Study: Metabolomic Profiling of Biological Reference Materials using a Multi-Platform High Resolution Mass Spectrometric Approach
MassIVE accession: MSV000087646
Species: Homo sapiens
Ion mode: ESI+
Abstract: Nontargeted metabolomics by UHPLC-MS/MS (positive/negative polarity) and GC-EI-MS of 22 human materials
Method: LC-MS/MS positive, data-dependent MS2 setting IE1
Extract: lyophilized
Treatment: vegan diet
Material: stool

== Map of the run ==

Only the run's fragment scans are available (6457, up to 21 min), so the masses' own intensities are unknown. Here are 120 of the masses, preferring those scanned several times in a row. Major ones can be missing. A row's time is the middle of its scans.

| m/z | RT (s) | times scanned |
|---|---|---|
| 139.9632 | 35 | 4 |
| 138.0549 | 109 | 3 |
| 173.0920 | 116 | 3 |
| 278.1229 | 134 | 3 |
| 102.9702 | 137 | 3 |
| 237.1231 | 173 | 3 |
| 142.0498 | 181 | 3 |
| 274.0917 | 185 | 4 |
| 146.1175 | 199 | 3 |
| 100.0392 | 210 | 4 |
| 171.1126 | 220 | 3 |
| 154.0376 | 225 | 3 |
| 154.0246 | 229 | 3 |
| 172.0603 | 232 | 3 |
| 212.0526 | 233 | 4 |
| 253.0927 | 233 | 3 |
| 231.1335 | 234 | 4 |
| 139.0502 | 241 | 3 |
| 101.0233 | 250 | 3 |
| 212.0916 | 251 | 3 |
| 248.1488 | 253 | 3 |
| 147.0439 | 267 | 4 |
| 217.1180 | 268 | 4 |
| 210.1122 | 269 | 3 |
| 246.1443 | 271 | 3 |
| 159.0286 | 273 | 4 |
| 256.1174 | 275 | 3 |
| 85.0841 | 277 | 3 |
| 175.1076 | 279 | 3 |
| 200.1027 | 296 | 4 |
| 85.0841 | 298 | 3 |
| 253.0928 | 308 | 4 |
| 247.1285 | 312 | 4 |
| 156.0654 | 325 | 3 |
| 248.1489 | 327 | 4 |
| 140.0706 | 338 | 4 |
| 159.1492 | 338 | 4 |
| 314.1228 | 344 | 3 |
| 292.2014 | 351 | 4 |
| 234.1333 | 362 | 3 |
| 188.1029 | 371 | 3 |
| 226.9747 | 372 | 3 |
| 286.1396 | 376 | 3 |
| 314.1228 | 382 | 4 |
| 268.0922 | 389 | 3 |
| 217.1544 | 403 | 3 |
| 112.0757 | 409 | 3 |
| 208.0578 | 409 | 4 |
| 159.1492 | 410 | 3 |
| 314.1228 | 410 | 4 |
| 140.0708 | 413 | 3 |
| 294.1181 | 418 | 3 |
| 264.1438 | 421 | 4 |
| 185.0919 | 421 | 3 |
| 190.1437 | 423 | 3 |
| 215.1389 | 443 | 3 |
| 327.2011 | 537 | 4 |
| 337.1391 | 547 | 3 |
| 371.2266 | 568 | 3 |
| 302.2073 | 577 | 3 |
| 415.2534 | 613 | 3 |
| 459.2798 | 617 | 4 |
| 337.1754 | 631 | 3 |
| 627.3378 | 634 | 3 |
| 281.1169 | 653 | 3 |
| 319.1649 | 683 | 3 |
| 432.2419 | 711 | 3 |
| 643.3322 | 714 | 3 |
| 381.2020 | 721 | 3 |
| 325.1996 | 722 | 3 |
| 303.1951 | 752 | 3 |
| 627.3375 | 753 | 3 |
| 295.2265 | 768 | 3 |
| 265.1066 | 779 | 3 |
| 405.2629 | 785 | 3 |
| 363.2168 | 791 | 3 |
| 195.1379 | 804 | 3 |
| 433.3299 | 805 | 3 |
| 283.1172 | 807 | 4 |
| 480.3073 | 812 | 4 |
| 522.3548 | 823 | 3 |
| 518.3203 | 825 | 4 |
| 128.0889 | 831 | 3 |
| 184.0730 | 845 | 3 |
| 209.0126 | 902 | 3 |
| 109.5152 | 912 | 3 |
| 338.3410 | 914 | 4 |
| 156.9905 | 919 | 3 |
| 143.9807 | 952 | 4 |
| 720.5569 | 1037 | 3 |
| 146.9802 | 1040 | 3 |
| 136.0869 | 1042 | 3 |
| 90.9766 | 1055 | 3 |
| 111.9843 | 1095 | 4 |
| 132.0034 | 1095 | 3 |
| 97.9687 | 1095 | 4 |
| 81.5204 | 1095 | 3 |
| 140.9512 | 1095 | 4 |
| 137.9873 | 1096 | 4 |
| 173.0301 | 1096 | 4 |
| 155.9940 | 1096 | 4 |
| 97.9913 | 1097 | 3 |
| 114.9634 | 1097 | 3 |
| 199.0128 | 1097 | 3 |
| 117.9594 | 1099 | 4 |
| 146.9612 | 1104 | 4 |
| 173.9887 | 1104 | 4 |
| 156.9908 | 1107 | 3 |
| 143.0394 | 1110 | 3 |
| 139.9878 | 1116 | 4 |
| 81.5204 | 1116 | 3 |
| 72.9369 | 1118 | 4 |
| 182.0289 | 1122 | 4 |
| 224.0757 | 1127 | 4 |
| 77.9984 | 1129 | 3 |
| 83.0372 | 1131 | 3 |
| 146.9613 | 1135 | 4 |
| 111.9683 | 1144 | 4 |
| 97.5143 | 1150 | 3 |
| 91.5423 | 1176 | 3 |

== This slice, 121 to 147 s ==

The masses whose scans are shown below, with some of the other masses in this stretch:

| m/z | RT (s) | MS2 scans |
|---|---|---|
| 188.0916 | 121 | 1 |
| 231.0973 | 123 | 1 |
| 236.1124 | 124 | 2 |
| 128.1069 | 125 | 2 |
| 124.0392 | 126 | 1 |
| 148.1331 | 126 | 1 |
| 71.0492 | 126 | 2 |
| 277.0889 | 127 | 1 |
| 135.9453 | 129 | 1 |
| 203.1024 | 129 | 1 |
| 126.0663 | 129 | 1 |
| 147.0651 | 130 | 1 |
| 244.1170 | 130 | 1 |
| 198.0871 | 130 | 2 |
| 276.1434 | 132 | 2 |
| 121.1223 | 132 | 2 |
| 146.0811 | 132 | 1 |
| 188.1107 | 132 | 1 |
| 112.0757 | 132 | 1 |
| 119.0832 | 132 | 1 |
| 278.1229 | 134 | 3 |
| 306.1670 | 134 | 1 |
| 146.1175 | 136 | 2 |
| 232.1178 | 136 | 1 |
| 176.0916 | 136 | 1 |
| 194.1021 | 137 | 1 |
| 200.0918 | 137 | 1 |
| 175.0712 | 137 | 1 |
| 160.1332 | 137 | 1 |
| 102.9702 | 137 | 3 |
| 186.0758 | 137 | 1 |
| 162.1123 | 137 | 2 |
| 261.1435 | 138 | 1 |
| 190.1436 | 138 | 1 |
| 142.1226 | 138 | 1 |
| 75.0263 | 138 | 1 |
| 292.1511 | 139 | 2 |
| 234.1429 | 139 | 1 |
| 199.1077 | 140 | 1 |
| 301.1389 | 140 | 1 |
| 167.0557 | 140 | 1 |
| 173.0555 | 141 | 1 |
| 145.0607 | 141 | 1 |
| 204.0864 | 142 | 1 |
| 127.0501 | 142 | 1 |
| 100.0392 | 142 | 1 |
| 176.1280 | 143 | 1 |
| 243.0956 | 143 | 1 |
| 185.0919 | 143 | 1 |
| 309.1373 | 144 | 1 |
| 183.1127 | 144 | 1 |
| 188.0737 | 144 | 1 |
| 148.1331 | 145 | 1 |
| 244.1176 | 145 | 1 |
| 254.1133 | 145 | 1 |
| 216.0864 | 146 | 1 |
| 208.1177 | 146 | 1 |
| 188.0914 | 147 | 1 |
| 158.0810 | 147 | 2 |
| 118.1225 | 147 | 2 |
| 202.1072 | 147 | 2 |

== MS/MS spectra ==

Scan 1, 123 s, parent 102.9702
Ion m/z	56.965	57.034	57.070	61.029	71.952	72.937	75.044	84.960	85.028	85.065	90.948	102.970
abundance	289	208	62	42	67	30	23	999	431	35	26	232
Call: Reads as inorganic or metal-containing ion. A better scan would help confirm this. Estimated probability 0.78.

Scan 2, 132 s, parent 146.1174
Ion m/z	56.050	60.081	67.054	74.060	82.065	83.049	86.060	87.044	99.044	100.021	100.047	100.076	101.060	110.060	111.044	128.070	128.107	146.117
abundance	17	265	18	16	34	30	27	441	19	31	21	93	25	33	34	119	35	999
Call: Assigned ions: 87.044 C4H7O2+, 60.081 C3H10N+. Composition C7H16NO2+; not identified further. Estimated probability 1.00.
Structure candidates for C7H16NO2 [M]+, most likely first:
- Acetylcholine, CC(=O)OCC[N+](C)(C)C (0.39)
- Deoxycarnitine, C[N+](C)(C)CCCC(=O)O (0.13)
- other (0.48)

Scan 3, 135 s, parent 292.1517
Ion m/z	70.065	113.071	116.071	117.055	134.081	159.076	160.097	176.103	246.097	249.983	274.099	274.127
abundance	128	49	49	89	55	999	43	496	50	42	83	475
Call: By mass alone: 159.076 C6H11N2O3+, 134.081 C5H12NO3+, 117.055 C5H9O3+, 70.065 C4H8N+.

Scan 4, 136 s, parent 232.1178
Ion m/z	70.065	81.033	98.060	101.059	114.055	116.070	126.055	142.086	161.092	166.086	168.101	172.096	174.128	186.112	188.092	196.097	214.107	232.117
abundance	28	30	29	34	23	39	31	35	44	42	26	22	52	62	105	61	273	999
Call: Fragments: 214.107 C10H16NO4+, 196.097 C10H14NO3+, 188.092 C8H14NO4+, 186.112 C9H16NO3+, 166.086 C9H12NO2+, 116.070 C5H10NO2+. Composition C10H18NO5+; not identified further. Estimated probability 0.99.

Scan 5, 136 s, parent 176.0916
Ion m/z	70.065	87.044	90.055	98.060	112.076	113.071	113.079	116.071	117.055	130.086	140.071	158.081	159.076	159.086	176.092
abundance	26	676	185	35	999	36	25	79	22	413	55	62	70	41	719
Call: C7H13NO4, [M+H]+, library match (level 2). SMILES CC(NCCCC(=O)O)C(=O)O

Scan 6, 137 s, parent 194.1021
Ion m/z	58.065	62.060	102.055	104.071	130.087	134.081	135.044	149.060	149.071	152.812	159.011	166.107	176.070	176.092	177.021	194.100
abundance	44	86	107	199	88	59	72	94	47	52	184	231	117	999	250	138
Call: Mass differences fit H2O to 176.092, CO to 166.107. Assigned ions: 176.092 C7H14NO4+, 166.107 C6H16NO4+, 130.087 C6H12NO2+, 104.071 C4H10NO2+, 102.055 C4H8NO2+, 62.060 C2H8NO+. C7H16NO5+; most likely C7H15NO5 as [M+H]+. No structure assigned. Estimated probability 0.77.
Structure candidates for C7H15NO5 [M+H]+, most likely first:
- beta-Homomannojirimycin, OCC1NC(CO)C(O)C(O)C1O (0.13)
- other (0.87)

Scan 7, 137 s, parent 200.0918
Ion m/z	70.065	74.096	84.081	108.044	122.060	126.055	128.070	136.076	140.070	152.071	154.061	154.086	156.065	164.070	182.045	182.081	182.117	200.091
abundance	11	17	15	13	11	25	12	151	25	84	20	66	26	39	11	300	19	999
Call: Assigned product ions: 182.081 C9H12NO3+, 136.076 C8H10NO+. Composition C9H14NO4+; not identified further. Estimated probability 0.99.

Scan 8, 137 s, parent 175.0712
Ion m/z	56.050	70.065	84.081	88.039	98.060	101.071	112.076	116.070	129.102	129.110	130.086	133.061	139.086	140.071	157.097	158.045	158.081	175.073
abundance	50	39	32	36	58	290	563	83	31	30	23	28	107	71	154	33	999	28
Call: Mass differences fit C2H2O3 to 101.071. Peaks explained: 116.070 C5H10NO2+, 101.071 C4H9N2O+, 98.060 C5H8NO+. C6H11N2O4+; most likely C6H10N2O4 as [M+H]+. No structure assigned. Some main peaks are unassigned, so the spectrum may be mixed.

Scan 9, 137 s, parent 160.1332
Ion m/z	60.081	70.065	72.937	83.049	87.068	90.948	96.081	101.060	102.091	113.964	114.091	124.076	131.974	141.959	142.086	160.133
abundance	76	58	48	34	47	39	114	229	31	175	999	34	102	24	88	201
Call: Composition C8H18NO2+; not identified further. Estimated probability 1.00.

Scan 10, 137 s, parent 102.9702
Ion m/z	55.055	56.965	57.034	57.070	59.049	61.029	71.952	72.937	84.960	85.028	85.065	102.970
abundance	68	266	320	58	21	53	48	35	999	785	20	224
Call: Reads as inorganic or metal-containing ion. A better scan would help confirm this. Estimated probability 0.78.

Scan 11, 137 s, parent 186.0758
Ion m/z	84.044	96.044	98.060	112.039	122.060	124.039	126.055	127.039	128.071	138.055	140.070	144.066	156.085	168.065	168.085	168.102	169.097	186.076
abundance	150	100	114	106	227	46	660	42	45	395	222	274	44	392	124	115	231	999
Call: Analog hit: N-acetylglucosamine | CC(O)=NC1C(O)OC(CO)C(O)C1O | [M+H-H2O]+ | delta -18.0106 | -H2O. (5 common, 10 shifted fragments) That gives C8H12NO4+. The link is tentative.

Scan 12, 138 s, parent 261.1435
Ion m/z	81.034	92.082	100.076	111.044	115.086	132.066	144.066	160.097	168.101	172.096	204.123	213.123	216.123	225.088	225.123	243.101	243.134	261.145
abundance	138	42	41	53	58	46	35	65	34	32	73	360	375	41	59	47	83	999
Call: Composition C11H21N2O5+; not identified further. Estimated probability 0.99.

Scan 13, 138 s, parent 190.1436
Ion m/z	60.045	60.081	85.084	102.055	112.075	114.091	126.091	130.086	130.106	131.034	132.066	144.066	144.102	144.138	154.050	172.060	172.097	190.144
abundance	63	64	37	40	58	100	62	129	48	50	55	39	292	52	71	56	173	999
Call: Fragments: 144.102 C7H14NO2+, 130.086 C6H12NO2+, 114.091 C6H12NO+, 60.081 C3H10N+. Composition C9H20NO3+; not identified further. Estimated probability 0.98.

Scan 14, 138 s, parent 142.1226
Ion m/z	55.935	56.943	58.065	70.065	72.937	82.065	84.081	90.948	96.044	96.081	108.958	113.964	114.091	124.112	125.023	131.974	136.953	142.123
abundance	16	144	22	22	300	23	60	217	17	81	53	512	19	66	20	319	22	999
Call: Reads as inorganic or metal-containing ion. Estimated probability 0.80.

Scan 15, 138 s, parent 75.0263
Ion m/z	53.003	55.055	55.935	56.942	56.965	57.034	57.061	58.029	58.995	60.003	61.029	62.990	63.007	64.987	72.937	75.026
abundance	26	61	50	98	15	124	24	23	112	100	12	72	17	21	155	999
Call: C3H7S+; most likely C3H6S as [M+H]+. No structure assigned.

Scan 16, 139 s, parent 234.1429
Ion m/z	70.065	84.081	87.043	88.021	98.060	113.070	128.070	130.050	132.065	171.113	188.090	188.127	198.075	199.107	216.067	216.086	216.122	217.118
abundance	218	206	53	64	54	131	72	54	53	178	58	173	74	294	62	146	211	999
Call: Mass differences fit H2O + NH3 to 199.107. By mass alone: 113.070 C5H9N2O+, 98.060 C5H8NO+, 84.081 C5H10N+.

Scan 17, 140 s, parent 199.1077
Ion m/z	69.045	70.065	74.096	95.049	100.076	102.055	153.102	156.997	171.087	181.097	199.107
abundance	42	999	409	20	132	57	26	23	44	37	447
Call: Fragment formulas: 102.055 C4H8NO2+, 100.076 C5H10NO+, 74.096 C4H12N+, 70.065 C4H8N+. Composition C9H15N2O3+; not identified further. Estimated probability 1.00. Likely class: Carboxylic acids and derivatives.

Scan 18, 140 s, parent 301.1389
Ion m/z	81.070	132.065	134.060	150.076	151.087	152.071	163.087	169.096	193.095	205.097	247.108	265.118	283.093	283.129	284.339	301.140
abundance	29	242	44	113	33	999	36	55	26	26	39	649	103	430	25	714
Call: Tentative composition C13H21N2O6+. Estimated probability 0.80.

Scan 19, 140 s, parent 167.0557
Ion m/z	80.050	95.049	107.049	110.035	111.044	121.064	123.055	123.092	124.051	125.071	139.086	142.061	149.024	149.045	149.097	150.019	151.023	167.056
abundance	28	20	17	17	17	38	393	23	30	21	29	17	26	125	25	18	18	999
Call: Mass differences fit H2O to 149.045. Tentative composition C6H7N4O2+. A better scan would help confirm this.

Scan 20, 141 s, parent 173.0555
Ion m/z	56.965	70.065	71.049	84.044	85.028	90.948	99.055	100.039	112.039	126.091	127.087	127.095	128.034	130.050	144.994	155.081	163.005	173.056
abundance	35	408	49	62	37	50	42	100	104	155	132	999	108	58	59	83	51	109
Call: Mass differences fit CH3NO to 128.034. Tentative composition C6H9N2O4+.

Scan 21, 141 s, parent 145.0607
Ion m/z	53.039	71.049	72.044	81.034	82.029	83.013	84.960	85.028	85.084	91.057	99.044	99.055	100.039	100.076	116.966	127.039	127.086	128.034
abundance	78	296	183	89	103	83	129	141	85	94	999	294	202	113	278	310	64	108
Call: Mass differences fit NH3 to 128.034, CH3NO to 100.039, CH2O2 to 99.055. C5H9N2O3+; most likely C5H8N2O3 as [M+H]+. No structure assigned.

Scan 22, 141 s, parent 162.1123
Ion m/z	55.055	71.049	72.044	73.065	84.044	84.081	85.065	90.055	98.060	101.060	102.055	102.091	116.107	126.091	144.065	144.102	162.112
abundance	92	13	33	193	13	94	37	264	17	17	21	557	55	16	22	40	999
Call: Fragment formulas: 102.091 C5H12NO+, 90.055 C3H8NO2+, 84.081 C5H10N+, 73.065 C4H9O+. Composition C7H16NO3+; not identified further. Estimated probability 1.00. Likely class: Carboxylic acids and derivatives.

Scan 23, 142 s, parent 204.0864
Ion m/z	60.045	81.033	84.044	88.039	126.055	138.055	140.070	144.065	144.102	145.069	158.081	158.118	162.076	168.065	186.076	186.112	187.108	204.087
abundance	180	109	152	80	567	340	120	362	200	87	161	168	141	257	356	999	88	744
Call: Mass differences fit H2O to 186.076, 2 H2O to 168.065, CH2O2 to 158.081, C2H4O2 to 144.065. Fragment formulas: 186.076 C8H12NO4+, 144.065 C6H10NO3+, 126.055 C6H8NO2+. Composition C8H14NO5+; not identified further. Estimated probability 1.00.

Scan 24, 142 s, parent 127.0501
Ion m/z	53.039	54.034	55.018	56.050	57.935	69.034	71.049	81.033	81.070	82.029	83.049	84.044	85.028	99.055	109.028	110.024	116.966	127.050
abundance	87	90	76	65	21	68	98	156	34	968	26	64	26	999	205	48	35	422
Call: Composition C5H7N2O2+; not identified further. May be an in-source fragment. Estimated probability 1.00.

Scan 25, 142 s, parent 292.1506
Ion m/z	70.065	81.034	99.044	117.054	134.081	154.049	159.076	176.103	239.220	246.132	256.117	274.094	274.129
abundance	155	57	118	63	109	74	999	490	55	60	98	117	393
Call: By mass alone: 159.076 C6H11N2O3+, 134.081 C5H12NO3+, 117.054 C5H9O3+, 99.044 C5H7O2+, 70.065 C4H8N+.

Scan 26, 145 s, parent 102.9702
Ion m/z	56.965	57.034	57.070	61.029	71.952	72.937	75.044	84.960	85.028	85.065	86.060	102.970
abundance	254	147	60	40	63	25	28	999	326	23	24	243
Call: Reads as inorganic or metal-containing ion. A better scan would help confirm this. Estimated probability 0.78.

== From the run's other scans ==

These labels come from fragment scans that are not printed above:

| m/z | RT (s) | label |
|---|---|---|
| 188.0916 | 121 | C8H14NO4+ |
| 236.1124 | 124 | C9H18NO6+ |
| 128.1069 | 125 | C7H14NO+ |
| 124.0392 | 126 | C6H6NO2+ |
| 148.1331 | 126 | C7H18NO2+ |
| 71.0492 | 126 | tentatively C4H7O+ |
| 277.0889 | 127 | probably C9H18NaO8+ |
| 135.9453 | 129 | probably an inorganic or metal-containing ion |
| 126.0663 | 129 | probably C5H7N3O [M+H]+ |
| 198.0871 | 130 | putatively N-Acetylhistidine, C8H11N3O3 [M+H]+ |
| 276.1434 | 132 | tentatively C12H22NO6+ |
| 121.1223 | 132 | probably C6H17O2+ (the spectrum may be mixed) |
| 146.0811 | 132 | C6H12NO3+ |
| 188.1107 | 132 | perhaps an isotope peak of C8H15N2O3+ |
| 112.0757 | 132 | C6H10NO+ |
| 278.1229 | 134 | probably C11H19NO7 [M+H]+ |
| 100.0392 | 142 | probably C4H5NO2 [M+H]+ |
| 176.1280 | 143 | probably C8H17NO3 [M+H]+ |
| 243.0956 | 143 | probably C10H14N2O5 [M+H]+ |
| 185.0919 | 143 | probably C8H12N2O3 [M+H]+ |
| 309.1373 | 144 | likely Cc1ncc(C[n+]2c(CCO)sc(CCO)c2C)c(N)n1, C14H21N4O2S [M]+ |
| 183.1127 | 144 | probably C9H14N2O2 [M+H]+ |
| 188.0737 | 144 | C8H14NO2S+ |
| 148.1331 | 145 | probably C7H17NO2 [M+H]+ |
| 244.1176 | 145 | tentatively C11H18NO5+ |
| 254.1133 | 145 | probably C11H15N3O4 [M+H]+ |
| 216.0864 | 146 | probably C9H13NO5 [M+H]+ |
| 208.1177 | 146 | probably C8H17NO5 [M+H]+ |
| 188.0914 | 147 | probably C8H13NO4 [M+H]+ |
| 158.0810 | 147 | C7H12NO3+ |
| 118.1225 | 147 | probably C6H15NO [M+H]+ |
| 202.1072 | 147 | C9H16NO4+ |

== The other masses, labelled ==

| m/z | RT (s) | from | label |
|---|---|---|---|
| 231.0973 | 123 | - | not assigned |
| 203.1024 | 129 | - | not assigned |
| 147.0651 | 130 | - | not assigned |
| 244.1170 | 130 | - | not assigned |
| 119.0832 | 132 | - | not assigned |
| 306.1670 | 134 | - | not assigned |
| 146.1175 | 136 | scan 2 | C7H16NO2+ |
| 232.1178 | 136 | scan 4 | C10H18NO5+ |
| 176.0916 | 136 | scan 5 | putatively CC(NCCCC(=O)O)C(=O)O, C7H13NO4 [M+H]+ |
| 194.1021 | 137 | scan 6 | probably C7H15NO5 [M+H]+ |
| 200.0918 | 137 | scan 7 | C9H14NO4+ |
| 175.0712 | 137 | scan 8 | probably C6H10N2O4 [M+H]+ (the spectrum may be mixed) |
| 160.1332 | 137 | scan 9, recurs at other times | C8H18NO2+ (perhaps background, or a peak's tail) |
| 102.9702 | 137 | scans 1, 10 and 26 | probably an inorganic or metal-containing ion |
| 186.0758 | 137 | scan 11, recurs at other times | C8H12NO4+ (perhaps background, or a peak's tail) |
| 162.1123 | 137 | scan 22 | C7H16NO3+ |
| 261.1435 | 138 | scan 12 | C11H21N2O5+ |
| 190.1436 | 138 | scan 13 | C9H20NO3+ |
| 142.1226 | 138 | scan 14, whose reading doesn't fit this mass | not assigned |
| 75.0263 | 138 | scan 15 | probably C3H6S [M+H]+ |
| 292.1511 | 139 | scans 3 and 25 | not assigned |
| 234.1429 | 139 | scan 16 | not assigned |
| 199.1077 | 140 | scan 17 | C9H15N2O3+ |
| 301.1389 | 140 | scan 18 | tentatively C13H21N2O6+ |
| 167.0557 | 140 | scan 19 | tentatively C6H7N4O2+ |
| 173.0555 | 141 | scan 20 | tentatively C6H9N2O4+ |
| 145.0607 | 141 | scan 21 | probably C5H8N2O3 [M+H]+ |
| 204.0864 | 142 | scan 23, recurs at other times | C8H14NO5+ (perhaps background, or a peak's tail) |
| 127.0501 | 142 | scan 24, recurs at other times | C5H7N2O2+ (perhaps background, or a peak's tail) |